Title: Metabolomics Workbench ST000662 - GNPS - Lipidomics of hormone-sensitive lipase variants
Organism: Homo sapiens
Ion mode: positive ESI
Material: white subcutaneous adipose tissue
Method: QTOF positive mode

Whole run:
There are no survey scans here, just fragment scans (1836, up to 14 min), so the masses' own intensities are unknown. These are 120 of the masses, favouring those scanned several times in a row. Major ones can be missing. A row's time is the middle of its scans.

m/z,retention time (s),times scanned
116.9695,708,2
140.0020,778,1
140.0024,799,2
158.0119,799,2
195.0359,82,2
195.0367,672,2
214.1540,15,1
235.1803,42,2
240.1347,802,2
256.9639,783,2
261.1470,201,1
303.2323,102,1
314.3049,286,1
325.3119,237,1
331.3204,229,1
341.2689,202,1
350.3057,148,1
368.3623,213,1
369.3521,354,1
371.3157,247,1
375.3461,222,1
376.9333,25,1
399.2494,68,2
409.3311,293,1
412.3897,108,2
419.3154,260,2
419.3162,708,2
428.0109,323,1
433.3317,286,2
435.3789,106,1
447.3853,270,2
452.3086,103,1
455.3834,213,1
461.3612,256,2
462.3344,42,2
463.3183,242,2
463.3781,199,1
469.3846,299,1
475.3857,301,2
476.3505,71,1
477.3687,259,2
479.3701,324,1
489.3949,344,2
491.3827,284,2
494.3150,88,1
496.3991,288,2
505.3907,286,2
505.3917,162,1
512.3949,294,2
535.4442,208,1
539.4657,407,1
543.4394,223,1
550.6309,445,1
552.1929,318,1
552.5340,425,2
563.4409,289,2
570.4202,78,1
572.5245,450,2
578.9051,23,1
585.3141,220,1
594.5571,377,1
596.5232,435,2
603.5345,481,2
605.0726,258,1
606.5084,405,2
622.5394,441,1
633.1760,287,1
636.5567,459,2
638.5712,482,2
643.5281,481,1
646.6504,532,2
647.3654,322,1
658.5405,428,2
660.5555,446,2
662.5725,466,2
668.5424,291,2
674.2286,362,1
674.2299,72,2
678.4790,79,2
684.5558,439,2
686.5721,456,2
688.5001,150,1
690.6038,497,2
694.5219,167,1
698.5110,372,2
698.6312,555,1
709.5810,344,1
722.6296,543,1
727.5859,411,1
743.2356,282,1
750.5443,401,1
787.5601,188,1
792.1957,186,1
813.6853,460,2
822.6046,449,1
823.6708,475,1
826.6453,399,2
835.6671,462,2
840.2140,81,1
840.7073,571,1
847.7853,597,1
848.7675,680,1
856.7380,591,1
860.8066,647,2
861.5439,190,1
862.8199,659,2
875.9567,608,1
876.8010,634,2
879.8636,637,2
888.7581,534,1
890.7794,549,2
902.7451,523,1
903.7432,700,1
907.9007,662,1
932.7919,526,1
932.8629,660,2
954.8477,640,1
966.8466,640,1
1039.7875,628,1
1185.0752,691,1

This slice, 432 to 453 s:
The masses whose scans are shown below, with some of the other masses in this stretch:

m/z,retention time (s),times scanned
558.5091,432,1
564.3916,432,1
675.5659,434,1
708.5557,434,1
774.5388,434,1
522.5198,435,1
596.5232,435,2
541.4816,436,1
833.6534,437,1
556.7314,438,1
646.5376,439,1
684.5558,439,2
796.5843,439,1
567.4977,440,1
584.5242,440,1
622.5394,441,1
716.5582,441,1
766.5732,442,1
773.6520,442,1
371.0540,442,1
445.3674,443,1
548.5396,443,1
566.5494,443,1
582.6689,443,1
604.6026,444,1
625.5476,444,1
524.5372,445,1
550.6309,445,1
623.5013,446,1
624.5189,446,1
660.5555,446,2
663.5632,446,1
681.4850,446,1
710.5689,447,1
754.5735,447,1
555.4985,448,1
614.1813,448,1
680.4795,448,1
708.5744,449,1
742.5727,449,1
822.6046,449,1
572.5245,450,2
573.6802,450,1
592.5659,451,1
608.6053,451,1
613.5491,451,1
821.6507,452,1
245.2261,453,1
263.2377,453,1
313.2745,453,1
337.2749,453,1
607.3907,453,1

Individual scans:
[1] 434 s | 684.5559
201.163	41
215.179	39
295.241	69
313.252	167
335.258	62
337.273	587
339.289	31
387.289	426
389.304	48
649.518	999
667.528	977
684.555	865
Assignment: [M+NH4]+ of DG 18:2_22:5, C43H70O5 (rule-based lipid annotation). Double-bond positions are not determined.

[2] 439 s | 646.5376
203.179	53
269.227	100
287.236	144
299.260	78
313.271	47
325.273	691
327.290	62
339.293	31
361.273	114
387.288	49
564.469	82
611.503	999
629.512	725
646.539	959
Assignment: Lipid: DG 37:5 (C40H68O5, [M+NH4]+).

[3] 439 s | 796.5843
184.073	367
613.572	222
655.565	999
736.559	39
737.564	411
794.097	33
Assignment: Losses from the precursor: C2H8NO4P to 655.565. Tentative composition C45H83NO8P+. Class: Glycerophospholipids.

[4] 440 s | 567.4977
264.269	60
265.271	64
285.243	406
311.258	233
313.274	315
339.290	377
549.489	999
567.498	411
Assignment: Losses from the precursor: H2O to 549.489. Ion C35H67O5+, likely [M+H]+ of C35H66O5; structure open.

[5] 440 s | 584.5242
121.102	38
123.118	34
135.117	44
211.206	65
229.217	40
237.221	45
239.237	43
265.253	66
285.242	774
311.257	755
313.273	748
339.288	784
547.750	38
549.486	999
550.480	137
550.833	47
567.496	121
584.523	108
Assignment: Elutes with scan 4, and together they fit one molecule, C35H66O5, as [M+H]+ there and [M+NH4]+ here. diacylglycerol; DG 32:1; C35H66O5; [M+NH4]+. Sum composition; the individual chains are not resolved.

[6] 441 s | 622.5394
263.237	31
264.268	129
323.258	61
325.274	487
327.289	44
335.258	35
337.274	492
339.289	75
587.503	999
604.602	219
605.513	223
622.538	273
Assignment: The fragments point to diacylglycerol: DG 17:1_18:2, C38H68O5, [M+NH4]+.

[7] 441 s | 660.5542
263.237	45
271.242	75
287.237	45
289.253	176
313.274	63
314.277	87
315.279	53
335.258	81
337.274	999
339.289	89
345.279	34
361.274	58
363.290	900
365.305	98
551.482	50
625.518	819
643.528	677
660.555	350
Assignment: diacylglycerol; DG 18:2_20:3; C41H70O5; [M+NH4]+. Chain lengths come from the fragments; sn-positions and double-bond positions are open.

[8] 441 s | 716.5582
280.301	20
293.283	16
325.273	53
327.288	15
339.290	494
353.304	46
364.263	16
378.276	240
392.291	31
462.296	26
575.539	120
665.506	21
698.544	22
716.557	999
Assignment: Ion C40H79NO7P+, likely [M+H]+ of C40H78NO7P; structure open.

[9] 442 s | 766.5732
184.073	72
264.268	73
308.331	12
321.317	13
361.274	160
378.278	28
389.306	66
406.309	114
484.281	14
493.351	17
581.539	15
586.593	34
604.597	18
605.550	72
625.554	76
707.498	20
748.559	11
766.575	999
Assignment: Composition C44H81NO7P+; not identified further.

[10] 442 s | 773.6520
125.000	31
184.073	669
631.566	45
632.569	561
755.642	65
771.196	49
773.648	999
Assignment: [M+H]+ of SM 39:1;O2, C44H89N2O6P (rule-based lipid annotation). Only the total of carbons and double bonds is known.

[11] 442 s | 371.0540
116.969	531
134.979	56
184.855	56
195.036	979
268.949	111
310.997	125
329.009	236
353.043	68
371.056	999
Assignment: Likely metal adduct ion.

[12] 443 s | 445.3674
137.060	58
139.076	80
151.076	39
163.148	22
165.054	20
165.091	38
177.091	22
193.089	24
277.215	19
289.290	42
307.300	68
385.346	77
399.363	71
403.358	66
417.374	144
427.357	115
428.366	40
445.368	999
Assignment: Composition C29H49O3+; not identified further.

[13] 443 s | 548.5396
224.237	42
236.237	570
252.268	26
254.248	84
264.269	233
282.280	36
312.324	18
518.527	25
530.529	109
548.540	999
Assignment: Composition C36H70NO2+; not identified further. Another ion of the same compound would help confirm this.

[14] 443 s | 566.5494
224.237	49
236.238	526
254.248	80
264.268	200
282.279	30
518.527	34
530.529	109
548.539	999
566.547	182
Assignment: Ion C36H72NO3+, likely [M+H]+ of C36H71NO3; structure open.

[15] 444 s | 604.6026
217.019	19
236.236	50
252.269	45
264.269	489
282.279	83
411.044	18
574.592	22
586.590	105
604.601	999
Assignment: Composition C40H78NO2+; not identified further.

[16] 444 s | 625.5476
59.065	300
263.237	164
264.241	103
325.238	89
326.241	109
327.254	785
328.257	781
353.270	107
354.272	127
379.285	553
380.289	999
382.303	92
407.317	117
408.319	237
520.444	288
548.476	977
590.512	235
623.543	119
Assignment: Losses from the precursor: H2O + NH3 to 590.512. No formula scored well. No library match.

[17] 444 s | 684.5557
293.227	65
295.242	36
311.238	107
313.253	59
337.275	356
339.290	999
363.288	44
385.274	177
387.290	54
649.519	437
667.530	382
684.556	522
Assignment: [M+NH4]+ of DG 40:7, C43H70O5 (rule-based lipid annotation).

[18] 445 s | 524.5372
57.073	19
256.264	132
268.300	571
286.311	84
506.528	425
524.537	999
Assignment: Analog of Cer 35:1;O2; mass difference -27.9949, -CO. Ion C34H70NO2+, neutral C34H69NO2. The scaffold is a hypothesis.

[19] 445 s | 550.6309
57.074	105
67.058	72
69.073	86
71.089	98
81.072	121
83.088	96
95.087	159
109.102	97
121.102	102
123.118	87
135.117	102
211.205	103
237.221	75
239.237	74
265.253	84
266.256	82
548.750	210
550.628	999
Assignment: Low-mass fragments fit 135.117 C10H15+, 123.118 C9H15+, 121.102 C9H13+, 109.102 C8H13+. No formula scored well. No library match.

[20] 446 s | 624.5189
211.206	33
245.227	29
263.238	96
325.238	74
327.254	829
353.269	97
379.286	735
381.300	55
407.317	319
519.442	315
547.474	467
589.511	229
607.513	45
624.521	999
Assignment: Composition C37H70NO6+; not identified further.

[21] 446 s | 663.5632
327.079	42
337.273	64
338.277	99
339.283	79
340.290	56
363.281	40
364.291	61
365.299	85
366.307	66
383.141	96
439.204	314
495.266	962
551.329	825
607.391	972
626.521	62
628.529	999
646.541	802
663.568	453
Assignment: Losses from the precursor: NH3 to 646.541, H2O + NH3 to 628.529. No formula scored well. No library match.

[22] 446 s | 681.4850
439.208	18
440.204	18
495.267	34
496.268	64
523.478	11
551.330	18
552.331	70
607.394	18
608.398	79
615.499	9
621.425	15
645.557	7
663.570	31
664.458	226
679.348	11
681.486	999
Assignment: Comes out with scan 7, and the two masses fit one molecule, C41H70O5, as [M+NH4]+ there and [M+K]+ here. From this scan alone: Losses from the precursor: NH3 to 664.458. Tentative composition C42H67NO4P+. The selected precursor is its M+1 isotope peak.

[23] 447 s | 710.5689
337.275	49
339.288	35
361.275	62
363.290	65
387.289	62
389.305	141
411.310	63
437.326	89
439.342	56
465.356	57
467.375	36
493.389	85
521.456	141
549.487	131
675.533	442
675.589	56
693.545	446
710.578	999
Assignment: Level 3: DG 42:8 | C45H72O5 | [M+NH4]+. Sum composition; the individual chains are not resolved.

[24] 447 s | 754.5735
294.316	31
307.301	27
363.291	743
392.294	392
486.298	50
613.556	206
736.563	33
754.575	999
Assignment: Losses from the precursor: C2H8NO4P to 613.556. A weak lead: PE O-38:4, C43H80NO7P, [M+H]+.

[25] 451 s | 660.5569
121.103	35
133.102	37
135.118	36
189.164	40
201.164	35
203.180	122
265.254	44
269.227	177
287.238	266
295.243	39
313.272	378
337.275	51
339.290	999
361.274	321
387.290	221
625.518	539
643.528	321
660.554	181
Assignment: DG 38:5, C41H70O5, [M+NH4]+; diacylglycerol by its class-specific fragments. Only the total of carbons and double bonds is known.

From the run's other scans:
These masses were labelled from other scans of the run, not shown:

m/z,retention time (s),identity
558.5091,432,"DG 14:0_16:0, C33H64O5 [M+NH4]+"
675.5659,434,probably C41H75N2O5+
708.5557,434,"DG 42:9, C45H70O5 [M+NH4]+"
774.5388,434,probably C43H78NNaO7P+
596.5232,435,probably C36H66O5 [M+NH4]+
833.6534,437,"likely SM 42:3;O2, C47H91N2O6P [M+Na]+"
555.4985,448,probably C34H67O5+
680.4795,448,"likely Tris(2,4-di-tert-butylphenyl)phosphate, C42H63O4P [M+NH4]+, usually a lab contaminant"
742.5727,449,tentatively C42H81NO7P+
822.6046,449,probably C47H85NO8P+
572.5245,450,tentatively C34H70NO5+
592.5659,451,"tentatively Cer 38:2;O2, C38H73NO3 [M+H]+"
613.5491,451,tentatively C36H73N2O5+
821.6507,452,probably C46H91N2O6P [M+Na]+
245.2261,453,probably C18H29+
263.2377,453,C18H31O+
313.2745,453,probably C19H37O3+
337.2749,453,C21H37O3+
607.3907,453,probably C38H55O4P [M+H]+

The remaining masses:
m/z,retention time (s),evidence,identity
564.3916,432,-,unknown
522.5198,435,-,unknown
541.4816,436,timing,probably [M+H]+ of the molecule that gives 558.5091 (DG 14:0_16:0)
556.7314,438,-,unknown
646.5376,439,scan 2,"DG 37:5, C40H68O5 [M+NH4]+"
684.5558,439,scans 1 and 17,"DG 18:2_22:5, C43H70O5 [M+NH4]+"
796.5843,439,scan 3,tentatively C45H83NO8P+
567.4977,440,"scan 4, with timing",probably [M+H]+ of the molecule that gives 584.5242 (DG 32:1)
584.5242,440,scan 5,"DG 32:1, C35H66O5 [M+NH4]+"
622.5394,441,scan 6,"DG 17:1_18:2, C38H68O5 [M+NH4]+"
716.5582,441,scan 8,probably C40H78NO7P [M+H]+
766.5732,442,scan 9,C44H81NO7P+
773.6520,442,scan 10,"SM 39:1;O2, C44H89N2O6P [M+H]+"
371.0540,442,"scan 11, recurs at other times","probably a metal adduct ion (perhaps background, or a peak's tail)"
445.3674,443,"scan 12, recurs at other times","C29H49O3+ (perhaps background, or a peak's tail)"
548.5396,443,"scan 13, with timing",probably [M+H-H2O]+ of the molecule that gives 566.5494 (C36H71NO3)
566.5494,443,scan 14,probably C36H71NO3 [M+H]+
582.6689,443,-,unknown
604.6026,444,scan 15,C40H78NO2+
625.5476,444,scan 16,unknown
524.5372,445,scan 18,C34H70NO2+
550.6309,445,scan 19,unknown
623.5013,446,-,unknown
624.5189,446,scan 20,C37H70NO6+
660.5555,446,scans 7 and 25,"DG 18:2_20:3, C41H70O5 [M+NH4]+"
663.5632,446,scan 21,unknown
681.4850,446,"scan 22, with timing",probably [M+K]+ of the molecule that gives 660.5555 (DG 18:2_20:3)
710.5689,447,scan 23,"DG 42:8, C45H72O5 [M+NH4]+"
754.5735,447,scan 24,"tentatively PE O-38:4, C43H80NO7P [M+H]+"
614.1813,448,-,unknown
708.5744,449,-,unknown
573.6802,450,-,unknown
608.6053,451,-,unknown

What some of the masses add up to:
- At 432 s, 2 masses probably come from one molecule, DG 14:0_16:0 (C33H64O5): 558.5091 [M+NH4]+ and 541.4816 [M+H]+.
- At 440 s, 2 masses probably come from one molecule, DG 32:1 (C35H66O5): 584.5242 [M+NH4]+ and 567.4977 [M+H]+.
- At 443 s, 2 masses probably come from one molecule, C36H71NO3: 566.5494 [M+H]+ and 548.5396 [M+H-H2O]+.
- At 446 s, 2 masses probably come from one molecule, DG 18:2_20:3 (C41H70O5): 660.5555 [M+NH4]+ and 681.4850 [M+K]+.